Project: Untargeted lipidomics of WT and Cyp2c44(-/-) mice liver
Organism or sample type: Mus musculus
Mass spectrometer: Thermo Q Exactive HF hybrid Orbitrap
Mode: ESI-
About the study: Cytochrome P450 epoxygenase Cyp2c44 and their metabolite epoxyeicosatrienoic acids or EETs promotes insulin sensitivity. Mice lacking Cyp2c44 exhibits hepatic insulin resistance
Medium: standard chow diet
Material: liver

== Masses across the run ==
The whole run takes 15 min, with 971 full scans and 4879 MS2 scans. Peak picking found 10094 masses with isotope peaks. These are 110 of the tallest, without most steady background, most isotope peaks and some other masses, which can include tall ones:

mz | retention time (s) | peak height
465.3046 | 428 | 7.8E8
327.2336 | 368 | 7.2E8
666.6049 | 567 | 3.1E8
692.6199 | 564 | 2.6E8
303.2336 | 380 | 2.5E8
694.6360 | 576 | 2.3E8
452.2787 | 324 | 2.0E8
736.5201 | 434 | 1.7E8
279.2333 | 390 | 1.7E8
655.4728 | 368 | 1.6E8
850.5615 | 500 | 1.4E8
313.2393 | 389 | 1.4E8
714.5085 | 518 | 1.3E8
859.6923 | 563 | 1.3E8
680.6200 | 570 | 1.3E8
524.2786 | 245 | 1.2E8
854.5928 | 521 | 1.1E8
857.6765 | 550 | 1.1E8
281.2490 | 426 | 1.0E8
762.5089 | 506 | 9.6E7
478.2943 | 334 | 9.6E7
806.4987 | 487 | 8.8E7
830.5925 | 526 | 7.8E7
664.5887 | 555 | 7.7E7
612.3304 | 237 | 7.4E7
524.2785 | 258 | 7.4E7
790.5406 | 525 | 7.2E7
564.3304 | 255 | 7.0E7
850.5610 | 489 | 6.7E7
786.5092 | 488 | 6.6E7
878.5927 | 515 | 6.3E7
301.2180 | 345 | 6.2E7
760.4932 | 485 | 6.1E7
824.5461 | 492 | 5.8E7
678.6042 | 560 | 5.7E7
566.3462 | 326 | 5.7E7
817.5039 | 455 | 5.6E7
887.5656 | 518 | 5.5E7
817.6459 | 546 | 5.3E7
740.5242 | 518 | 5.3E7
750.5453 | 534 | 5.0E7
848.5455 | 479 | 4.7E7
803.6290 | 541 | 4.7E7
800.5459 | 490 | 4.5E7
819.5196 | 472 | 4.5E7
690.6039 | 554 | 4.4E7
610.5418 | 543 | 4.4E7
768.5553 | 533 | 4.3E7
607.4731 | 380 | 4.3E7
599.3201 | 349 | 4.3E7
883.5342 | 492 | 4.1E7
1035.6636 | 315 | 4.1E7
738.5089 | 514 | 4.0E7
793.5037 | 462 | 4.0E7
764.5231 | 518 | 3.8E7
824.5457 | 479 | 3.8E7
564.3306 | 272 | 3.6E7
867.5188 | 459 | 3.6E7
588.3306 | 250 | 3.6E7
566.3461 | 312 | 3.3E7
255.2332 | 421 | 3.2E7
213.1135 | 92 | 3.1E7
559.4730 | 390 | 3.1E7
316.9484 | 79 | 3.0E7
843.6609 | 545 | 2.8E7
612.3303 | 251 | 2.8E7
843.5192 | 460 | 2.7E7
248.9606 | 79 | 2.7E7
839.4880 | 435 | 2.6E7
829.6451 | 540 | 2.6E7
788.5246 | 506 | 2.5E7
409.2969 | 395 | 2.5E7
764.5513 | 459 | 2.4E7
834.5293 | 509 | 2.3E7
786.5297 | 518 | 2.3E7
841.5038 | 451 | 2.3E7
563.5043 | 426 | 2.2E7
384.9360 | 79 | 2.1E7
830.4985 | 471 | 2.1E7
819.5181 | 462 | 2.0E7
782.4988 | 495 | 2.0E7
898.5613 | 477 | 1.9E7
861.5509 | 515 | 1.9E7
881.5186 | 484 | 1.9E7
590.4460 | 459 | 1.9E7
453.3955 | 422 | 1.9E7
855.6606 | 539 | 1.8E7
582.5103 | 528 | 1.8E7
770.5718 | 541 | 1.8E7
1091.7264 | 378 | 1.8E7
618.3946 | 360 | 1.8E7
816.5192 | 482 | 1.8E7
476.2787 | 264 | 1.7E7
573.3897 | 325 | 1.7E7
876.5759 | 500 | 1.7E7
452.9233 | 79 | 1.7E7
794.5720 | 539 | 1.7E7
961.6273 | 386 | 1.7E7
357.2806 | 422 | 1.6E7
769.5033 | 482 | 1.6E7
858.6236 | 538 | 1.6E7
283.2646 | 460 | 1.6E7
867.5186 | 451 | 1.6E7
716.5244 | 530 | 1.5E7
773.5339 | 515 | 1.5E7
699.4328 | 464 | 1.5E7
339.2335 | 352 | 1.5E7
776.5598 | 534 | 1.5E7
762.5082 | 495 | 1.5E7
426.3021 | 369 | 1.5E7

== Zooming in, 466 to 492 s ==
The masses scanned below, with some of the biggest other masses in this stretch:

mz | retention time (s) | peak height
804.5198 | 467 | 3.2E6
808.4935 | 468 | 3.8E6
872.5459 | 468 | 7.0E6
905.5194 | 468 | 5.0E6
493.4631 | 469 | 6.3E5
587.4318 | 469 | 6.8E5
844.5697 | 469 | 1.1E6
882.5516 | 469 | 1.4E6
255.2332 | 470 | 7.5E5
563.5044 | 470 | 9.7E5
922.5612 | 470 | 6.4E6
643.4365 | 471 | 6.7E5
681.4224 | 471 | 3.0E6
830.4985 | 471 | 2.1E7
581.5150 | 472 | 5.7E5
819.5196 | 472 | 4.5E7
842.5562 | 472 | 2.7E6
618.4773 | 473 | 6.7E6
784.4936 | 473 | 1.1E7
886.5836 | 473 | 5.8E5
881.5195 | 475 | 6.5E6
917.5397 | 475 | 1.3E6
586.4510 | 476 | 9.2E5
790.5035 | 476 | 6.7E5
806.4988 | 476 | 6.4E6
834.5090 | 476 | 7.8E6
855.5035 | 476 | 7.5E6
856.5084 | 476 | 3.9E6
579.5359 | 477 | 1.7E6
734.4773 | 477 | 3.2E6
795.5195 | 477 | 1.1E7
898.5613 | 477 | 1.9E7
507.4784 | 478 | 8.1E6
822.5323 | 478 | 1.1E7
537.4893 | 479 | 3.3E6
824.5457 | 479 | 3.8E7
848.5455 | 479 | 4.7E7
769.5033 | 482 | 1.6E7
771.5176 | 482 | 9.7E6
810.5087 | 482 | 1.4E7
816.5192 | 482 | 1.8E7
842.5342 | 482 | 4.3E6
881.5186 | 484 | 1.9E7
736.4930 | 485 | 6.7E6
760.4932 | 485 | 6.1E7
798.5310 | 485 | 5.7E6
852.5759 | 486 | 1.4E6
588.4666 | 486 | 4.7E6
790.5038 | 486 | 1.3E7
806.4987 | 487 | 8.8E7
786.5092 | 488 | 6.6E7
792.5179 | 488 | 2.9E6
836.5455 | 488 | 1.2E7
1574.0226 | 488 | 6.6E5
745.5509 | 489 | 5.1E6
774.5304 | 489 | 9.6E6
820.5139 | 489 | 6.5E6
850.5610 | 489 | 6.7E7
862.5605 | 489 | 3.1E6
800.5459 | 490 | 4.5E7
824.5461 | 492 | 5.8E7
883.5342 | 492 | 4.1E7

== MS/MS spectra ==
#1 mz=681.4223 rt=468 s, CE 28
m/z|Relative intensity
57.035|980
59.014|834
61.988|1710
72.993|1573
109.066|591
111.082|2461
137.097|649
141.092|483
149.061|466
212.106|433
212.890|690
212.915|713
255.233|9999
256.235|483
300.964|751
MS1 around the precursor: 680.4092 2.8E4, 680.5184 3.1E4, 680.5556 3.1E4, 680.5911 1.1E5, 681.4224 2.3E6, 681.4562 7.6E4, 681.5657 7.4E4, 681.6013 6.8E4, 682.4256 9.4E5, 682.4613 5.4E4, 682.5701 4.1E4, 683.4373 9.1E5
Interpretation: Fragments with one fitting formula: 137.097 C9H13O-, 111.082 C7H11O-, 109.066 C7H9O-, 59.014 C2H3O2-, 57.035 C3H5O-. No confident formula. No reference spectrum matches.

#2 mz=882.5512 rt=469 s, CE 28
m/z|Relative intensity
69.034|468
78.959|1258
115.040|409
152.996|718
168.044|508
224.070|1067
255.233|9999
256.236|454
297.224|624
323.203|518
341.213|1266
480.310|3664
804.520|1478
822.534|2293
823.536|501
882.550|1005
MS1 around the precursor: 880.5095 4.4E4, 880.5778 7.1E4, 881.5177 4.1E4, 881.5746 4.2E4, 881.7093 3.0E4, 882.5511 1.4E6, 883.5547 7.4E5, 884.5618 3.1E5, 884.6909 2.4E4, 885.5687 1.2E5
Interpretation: Likely formula C46H80NO10P ([M+HCOO]-, ion C47H81NO12P-). Confidence 0.94.
Peak assignments: 78.959 O3P-; 115.040 C5H7O3-; 152.996 C3H6O5P-; 168.044 C4H11NO4P-; 224.070 C7H15NO5P-; 255.233 C16H31O2-; 297.224 C21H29O-; 323.203 C22H27O2-; 341.213 C22H29O3-; 480.310 C23H47NO7P-; 804.520 C45H75NO9P- (C2H6O3 lost); 882.550 C47H81NO12P- (precursor)

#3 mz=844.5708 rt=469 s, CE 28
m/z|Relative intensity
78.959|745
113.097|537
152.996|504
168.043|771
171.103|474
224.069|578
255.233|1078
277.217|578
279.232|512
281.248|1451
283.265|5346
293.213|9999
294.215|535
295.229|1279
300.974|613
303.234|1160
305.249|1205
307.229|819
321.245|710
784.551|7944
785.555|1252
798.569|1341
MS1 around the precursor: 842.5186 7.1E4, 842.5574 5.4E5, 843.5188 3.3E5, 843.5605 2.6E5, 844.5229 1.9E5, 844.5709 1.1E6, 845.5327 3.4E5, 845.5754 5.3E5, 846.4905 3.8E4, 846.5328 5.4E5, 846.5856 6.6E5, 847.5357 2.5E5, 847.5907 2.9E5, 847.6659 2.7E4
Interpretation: Likely formula C44H82NO9P ([M+HCOO]-, ion C45H83NO11P-). Confidence 0.78.
Peak assignments: 78.959 O3P-; 113.097 C7H13O-; 152.996 C3H6O5P-; 168.043 C4H11NO4P-; 171.103 C9H15O3-; 224.069 C7H15NO5P-; 255.233 C16H31O2-; 281.248 C18H33O2-; 283.265 C18H35O2-; 293.213 C18H29O3-; 295.229 C18H31O3-; 303.234 C20H31O2-; 305.249 C20H33O2-; 307.229 C19H31O3-; 321.245 C20H33O3-; 784.551 C43H79NO9P- (C2H4O2 lost); 798.569 C44H81NO9P- (CH2O2 lost)

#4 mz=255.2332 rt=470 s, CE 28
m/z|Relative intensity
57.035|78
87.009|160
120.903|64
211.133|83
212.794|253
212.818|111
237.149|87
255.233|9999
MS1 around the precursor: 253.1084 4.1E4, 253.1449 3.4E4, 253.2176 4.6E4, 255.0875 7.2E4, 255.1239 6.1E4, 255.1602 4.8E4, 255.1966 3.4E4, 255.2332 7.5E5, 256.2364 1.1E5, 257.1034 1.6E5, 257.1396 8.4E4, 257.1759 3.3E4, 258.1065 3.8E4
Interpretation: Tentative composition C16H31O2-.

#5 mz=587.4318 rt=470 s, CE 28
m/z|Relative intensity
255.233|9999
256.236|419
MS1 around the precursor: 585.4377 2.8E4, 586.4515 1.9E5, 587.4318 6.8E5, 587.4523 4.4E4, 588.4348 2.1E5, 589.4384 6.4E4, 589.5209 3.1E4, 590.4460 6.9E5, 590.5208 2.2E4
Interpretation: Tentative composition C36H59O6-. A better scan would help confirm this. Confidence 0.72.
Peak assignments: 255.233 C16H31O2-

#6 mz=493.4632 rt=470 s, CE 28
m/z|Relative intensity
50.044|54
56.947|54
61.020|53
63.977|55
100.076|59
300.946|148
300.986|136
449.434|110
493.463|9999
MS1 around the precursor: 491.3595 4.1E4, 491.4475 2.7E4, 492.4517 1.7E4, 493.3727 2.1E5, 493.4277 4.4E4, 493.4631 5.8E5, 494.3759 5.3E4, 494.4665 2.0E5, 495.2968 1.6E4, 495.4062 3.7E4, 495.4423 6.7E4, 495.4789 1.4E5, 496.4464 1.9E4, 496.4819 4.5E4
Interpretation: Tentative composition C32H61O3-. A better scan would help confirm this.

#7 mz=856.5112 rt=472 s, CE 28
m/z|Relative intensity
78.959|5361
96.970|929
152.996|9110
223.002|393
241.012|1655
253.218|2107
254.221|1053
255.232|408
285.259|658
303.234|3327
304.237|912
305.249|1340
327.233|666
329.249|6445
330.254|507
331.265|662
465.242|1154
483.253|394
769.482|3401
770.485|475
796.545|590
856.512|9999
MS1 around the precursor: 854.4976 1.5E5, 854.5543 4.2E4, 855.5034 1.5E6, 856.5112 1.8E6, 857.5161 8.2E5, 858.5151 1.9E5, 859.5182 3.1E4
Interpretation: Likely the lipid PI 36:5 (C45H77O13P, [M-H]-). The selected precursor is its M+1 isotope peak. Confidence 0.73.

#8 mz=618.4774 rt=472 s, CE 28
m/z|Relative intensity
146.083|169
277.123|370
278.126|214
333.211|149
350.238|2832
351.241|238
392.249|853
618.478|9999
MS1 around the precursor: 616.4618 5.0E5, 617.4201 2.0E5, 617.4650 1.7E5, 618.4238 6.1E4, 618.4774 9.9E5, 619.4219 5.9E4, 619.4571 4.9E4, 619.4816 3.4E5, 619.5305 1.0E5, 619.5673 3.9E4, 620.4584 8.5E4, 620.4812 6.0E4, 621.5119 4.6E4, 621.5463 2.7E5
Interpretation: Likely formula C34H69NO6S ([M-H]-, ion C34H68NO6S-). Confidence 0.75. Class: Fatty Acyls.
Peak assignments: 146.083 C6H12NO3-; 333.211 C17H33O4S-; 350.238 C17H36NO4S-; 392.249 C19H38NO5S-; 618.478 C34H68NO6S- (precursor)
Chance of each structure for C34H69NO6S [M-H]-: Sulfobacin A, CC(C)CCCCCCCCCCCC(O)CC(=O)NC(CS(=O)(=O)O)C(O)CCCCCCCCCCCC(C)C: 49%; something else: 51%

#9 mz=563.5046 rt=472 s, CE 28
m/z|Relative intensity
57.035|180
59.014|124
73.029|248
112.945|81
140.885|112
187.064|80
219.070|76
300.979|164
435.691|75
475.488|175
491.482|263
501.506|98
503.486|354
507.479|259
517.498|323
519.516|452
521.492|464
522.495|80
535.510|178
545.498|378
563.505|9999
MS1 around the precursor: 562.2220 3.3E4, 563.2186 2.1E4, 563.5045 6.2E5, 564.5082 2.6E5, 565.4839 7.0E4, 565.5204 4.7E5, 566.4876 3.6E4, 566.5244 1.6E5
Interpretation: Ion formula C36H67O4-; adduct and structure open. Confidence 0.97.
Peak assignments: 57.035 C3H5O-; 59.014 C2H3O2-; 73.029 C3H5O2-; 475.488 C33H63O- (C3H4O3 lost); 501.506 C35H65O- (CH2O3 lost); 503.486 C34H63O2- (C2H4O2 lost); 507.479 C33H63O3- (C3H4O lost); 517.498 C35H65O2- (CH2O2 lost); 519.516 C35H67O2- (CO2 lost); 535.510 C35H67O3- (CO lost); 563.505 C36H67O4- (precursor)

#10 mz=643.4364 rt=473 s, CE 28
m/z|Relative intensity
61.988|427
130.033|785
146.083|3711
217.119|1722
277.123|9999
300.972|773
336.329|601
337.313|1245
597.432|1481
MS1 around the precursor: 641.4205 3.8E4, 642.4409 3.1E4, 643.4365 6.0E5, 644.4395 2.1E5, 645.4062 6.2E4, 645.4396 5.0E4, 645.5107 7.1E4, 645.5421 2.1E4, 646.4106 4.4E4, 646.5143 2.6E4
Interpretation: Tentative composition C34H63N2O7S-. Confidence 0.89.
Peak assignments: 130.033 C5H8NOS-; 146.083 C6H12NO3-; 217.119 C9H17N2O4-; 336.329 C22H42NO-; 337.313 C22H41O2-; 597.432 C33H61N2O5S- (CH2O2 lost)

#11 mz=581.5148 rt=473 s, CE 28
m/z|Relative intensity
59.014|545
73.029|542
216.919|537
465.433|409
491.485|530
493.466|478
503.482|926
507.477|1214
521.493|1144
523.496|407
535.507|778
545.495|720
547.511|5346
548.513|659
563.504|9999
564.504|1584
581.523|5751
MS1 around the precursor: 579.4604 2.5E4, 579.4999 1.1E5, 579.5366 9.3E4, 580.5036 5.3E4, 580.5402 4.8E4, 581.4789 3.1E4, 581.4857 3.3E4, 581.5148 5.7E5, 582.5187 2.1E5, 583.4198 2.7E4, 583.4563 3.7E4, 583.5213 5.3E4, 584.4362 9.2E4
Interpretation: Precursor loses H2O to 563.504, C2H4O2 to 521.493. Candidate ion formulas, none certain: C36H69O5-, score 0.96. Assuming C36H69O5-: assigned ions: 563.504 C36H67O4-, 545.495 C36H65O3-, 521.493 C34H65O3-, 491.485 C33H63O2-, 465.433 C30H57O3-, 73.029 C3H5O2-, 59.014 C2H3O2-. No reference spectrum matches.

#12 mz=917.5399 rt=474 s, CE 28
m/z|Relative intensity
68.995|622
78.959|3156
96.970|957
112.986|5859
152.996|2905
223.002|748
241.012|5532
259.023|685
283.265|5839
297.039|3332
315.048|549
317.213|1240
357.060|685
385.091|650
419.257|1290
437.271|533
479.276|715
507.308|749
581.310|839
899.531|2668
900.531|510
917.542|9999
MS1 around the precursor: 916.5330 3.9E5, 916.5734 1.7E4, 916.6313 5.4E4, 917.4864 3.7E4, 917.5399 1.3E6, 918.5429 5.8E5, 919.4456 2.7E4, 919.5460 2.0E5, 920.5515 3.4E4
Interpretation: Tentative composition C47H82O15P-. Confidence 0.84.
Peak assignments: 78.959 O3P-; 96.970 H2O4P-; 152.996 C3H6O5P-; 223.002 C6H8O7P-; 241.012 C6H10O8P-; 259.023 C6H12O9P-; 283.265 C18H35O2-; 297.039 C9H14O9P-; 317.213 C20H29O3-; 357.060 C11H18O11P-; 385.091 C13H22O11P-; 419.257 C21H40O6P-; 437.271 C28H37O4-; 479.276 C37H35-; 581.310 C27H50O11P-; 899.531 C47H80O14P- (H2O lost); 917.542 C47H82O15P- (precursor)

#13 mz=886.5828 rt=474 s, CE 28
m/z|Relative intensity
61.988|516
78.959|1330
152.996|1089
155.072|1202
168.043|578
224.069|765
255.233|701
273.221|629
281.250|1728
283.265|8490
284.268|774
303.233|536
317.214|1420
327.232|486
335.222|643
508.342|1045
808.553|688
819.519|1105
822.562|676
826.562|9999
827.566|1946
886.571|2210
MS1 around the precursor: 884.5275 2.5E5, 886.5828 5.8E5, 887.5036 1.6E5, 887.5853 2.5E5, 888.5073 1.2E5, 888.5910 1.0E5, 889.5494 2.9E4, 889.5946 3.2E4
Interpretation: Likely the lipid PC 38:4;O2 (C46H84NO10P, [M+HCOO]-). Confidence 0.80.
Peak assignments: 78.959 O3P-; 152.996 C3H6O5P-; 155.072 C8H11O3-; 168.043 C4H11NO4P-; 224.069 C7H15NO5P-; 255.233 C16H31O2-; 283.265 C18H35O2-; 303.233 C20H31O2-; 317.214 C20H29O3-; 327.232 C15H36O5P-; 508.342 C25H51NO7P-; 808.553 C45H79NO9P- (C2H6O3 lost); 819.519 C46H76O10P-; 826.562 C45H81NO10P- (C2H4O2 lost)

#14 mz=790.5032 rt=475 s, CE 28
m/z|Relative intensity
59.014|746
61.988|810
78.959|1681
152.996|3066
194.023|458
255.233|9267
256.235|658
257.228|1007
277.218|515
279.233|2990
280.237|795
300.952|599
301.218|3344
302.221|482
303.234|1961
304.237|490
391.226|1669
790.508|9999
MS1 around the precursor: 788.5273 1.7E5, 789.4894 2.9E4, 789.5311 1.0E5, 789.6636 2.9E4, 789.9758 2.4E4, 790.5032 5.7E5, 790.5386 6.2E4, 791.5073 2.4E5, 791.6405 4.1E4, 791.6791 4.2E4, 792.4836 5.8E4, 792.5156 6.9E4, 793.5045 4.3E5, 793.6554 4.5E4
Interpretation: Likely the lipid PS O-38:7 (C44H74NO9P, [M-H]-). A better scan would help confirm this. Confidence 0.79.
Peak assignments: 59.014 C2H3O2-; 78.959 O3P-; 152.996 C3H6O5P-; 194.023 C5H9NO5P-; 255.233 C16H31O2-; 257.228 C19H29-; 277.218 C18H29O2-; 279.233 C18H31O2-; 301.218 C20H29O2-; 303.234 C20H31O2-; 391.226 C19H36O6P-; 790.508 C44H73NO9P- (precursor)

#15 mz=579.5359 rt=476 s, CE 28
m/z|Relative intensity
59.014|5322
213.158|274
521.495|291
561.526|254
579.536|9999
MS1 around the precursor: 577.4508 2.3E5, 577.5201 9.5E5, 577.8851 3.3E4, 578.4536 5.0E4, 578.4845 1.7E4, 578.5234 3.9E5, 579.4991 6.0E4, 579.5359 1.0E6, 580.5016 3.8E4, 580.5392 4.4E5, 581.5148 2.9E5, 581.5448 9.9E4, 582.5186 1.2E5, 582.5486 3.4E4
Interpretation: Candidate ion formulas, none certain: C37H71O4-, score 0.95. Top candidate: [M-H]- of C37H72O4. Assuming C37H71O4-: assigned ions: 561.526 C37H69O3-, 521.495 C34H65O3-, 59.014 C2H3O2-. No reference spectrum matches.

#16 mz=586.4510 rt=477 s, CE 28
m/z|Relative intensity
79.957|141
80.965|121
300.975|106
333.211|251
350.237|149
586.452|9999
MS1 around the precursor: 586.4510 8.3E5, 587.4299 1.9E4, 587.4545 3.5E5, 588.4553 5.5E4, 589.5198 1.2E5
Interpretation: [M-H]- of C33H65NO5S; probably CCCCCCC=CCCCCCCCC(=O)NC(CS(=O)(=O)O)C(O)CCCCCCCCCCCCCC or a near isomer. Confidence 0.73. Class: Fatty Acyls.
Peak assignments: 80.965 HO3S-; 333.211 C17H33O4S-; 350.237 C17H36NO4S-; 586.452 C33H64NO5S- (precursor)

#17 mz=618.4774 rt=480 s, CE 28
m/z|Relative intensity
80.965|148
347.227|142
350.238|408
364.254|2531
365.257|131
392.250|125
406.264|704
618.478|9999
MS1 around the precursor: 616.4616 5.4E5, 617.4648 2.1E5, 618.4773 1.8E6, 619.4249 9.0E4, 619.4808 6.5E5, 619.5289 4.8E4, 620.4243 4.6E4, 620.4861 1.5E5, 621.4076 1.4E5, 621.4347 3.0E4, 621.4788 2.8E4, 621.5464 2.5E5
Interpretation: Likely formula C34H69NO6S ([M-H]-, ion C34H68NO6S-). A better scan would help confirm this. Confidence 0.73.
Peak assignments: 80.965 HO3S-; 347.227 C18H35O4S-; 350.238 C17H36NO4S-; 364.254 C18H38NO4S-; 392.250 C19H38NO5S-; 406.264 C20H40NO5S-; 618.478 C34H68NO6S- (precursor)
Chance of each structure for C34H69NO6S [M-H]-: Sulfobacin A, CC(C)CCCCCCCCCCCC(O)CC(=O)NC(CS(=O)(=O)O)C(O)CCCCCCCCCCCC(C)C: 35%; something else: 65%

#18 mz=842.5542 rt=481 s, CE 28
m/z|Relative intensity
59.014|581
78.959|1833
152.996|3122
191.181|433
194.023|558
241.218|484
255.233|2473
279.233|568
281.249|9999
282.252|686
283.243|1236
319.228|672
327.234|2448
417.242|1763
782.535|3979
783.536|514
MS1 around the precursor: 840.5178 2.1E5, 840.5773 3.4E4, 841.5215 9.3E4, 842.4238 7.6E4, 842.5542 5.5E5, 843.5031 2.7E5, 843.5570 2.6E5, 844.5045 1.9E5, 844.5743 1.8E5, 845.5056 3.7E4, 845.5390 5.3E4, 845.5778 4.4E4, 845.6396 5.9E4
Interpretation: Likely formula C44H80NO9P ([M+HCOO]-, ion C45H81NO11P-). A better scan would help confirm this. Confidence 0.91.
Peak assignments: 59.014 C2H3O2-; 78.959 O3P-; 152.996 C3H6O5P-; 191.181 C14H23-; 194.023 C5H9NO5P-; 241.218 C15H29O2-; 255.233 C16H31O2-; 279.233 C18H31O2-; 281.249 C18H33O2-; 283.243 C21H31-; 319.228 C20H31O3-; 327.234 C22H31O2-; 417.242 C21H38O6P-; 782.535 C43H77NO9P- (C2H4O2 lost)

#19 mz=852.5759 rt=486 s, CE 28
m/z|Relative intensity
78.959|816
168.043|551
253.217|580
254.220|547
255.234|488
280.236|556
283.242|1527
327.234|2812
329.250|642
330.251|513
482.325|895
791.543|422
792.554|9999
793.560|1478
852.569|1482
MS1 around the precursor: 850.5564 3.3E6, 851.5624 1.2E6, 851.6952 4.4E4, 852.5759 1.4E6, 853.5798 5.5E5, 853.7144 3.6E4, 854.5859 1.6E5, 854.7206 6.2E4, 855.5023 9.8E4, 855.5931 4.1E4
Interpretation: Likely the lipid PC 38:5 (C46H82NO8P, [M+HCOO]-). Confidence 0.80.
Peak assignments: 78.959 O3P-; 168.043 C4H11NO4P-; 253.217 C16H29O2-; 255.234 C16H31O2-; 327.234 C22H31O2-; 329.250 C22H33O2-; 482.325 C23H49NO7P-; 792.554 C45H79NO8P- (C2H4O2 lost); 852.569 C47H83NO10P- (precursor)

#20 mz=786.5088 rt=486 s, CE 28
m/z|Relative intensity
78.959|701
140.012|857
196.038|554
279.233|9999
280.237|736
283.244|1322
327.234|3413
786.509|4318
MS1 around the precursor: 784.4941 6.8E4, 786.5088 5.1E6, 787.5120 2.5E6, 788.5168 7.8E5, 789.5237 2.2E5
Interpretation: The fragments point to phosphatidylethanolamine: PE 18:2_22:6, C45H74NO8P, [M-H]-.
Peak assignments: 78.959 O3P-; 140.012 C2H7NO4P-; 196.038 C5H11NO5P-; 279.233 C18H31O2-; 283.244 C21H31-; 327.234 C22H31O2-; 786.509 C45H73NO8P- (precursor)

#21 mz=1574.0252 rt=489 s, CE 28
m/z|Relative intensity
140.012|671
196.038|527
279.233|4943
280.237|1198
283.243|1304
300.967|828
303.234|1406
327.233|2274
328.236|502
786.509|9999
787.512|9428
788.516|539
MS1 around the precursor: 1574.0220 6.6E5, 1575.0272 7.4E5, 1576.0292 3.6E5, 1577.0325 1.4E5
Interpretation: Comes out with scan 20, and the two masses fit one molecule, C45H74NO8P, as [M-H]- there and [2M-H]- here. That would make the ion C90H147N2O16P2-.

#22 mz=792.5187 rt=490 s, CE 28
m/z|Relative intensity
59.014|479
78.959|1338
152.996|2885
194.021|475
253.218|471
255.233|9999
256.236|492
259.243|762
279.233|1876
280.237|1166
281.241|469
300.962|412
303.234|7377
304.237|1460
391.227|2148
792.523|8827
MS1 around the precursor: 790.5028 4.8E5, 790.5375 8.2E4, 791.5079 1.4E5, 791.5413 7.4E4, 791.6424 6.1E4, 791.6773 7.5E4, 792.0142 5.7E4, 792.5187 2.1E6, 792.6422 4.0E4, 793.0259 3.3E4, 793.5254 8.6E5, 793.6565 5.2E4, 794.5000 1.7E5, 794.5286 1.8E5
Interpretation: Tentative composition C44H75NO9P-. Confidence 0.63.
Peak assignments: 59.014 C2H3O2-; 78.959 O3P-; 152.996 C3H6O5P-; 253.218 C16H29O2-; 255.233 C16H31O2-; 259.243 C19H31-; 279.233 C18H31O2-; 303.234 C20H31O2-; 391.227 C19H36O6P-; 792.523 C44H75NO9P- (precursor)

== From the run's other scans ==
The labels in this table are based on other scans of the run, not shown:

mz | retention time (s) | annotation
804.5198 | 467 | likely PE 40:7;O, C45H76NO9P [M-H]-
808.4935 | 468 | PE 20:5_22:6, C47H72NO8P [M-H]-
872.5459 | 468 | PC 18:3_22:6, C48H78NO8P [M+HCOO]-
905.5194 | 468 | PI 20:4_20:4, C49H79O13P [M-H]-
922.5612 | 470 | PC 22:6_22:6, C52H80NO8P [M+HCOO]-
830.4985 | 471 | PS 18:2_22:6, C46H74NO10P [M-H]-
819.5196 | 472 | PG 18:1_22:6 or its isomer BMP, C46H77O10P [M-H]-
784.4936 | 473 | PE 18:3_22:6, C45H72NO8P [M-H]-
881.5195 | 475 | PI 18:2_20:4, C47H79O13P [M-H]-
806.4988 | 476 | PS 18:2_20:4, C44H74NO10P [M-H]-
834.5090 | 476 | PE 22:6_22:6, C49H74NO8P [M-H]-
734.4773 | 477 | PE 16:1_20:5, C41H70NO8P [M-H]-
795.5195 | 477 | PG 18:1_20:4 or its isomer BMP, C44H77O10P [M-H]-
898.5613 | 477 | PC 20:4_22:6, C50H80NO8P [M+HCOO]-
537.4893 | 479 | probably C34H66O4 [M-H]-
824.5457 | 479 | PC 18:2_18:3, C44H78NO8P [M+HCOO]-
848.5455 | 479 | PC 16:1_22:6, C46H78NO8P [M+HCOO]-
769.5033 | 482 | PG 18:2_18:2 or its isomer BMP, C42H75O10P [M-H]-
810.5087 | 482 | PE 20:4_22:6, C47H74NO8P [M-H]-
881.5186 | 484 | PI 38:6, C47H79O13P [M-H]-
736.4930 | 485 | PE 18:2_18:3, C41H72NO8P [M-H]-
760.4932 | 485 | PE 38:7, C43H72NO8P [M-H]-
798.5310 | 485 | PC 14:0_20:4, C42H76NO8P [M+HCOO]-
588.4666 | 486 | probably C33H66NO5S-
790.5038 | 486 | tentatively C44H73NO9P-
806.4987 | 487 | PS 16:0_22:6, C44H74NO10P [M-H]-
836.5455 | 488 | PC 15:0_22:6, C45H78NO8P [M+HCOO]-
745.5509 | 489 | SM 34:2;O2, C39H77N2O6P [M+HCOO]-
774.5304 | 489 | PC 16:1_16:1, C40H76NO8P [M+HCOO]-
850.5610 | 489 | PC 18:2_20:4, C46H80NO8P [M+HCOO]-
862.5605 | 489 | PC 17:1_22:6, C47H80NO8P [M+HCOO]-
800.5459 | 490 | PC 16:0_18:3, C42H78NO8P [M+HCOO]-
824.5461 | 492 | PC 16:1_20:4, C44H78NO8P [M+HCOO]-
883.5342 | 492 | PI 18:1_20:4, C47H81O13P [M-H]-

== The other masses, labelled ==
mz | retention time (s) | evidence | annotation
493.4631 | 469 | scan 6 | tentatively C32H61O3-
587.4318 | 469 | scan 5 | tentatively C36H59O6-
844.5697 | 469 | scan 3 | probably C44H82NO9P [M+HCOO]-
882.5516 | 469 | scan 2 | probably C46H80NO10P [M+HCOO]-
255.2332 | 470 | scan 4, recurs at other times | tentatively C16H31O2- (perhaps background, or a peak's tail)
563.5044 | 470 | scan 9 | C36H67O4-
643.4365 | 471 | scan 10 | tentatively C34H63N2O7S-
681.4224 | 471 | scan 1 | not assigned
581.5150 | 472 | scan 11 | not assigned
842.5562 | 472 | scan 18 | probably C44H80NO9P [M+HCOO]-
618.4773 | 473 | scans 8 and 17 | probably C34H69NO6S [M-H]-
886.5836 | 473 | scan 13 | likely PC 38:4;O2, C46H84NO10P [M+HCOO]-
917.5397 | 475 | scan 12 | tentatively C47H82O15P-
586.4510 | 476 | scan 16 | likely CCCCCCC=CCCCCCCCC(=O)NC(CS(=O)(=O)O)C(O)CCCCCCCCCCCCCC or an isomer, C33H65NO5S [M-H]-
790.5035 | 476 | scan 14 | likely PS O-38:7, C44H74NO9P [M-H]-
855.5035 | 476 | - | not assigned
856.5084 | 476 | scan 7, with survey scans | probably an isotope peak of 855.5035
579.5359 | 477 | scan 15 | not assigned
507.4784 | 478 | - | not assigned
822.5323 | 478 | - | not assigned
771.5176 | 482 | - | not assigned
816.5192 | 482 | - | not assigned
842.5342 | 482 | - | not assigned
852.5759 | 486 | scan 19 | likely PC 38:5, C46H82NO8P [M+HCOO]-
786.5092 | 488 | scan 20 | PE 18:2_22:6, C45H74NO8P [M-H]-
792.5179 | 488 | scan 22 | tentatively C44H75NO9P-
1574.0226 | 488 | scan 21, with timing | probably [2M-H]- of the molecule that gives 786.5092 (PE 18:2_22:6)
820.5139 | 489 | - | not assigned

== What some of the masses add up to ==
- At 488 s, 2 masses probably come from one molecule, PE 18:2_22:6 (C45H74NO8P): 786.5092 [M-H]- and 1574.0226 [2M-H]-.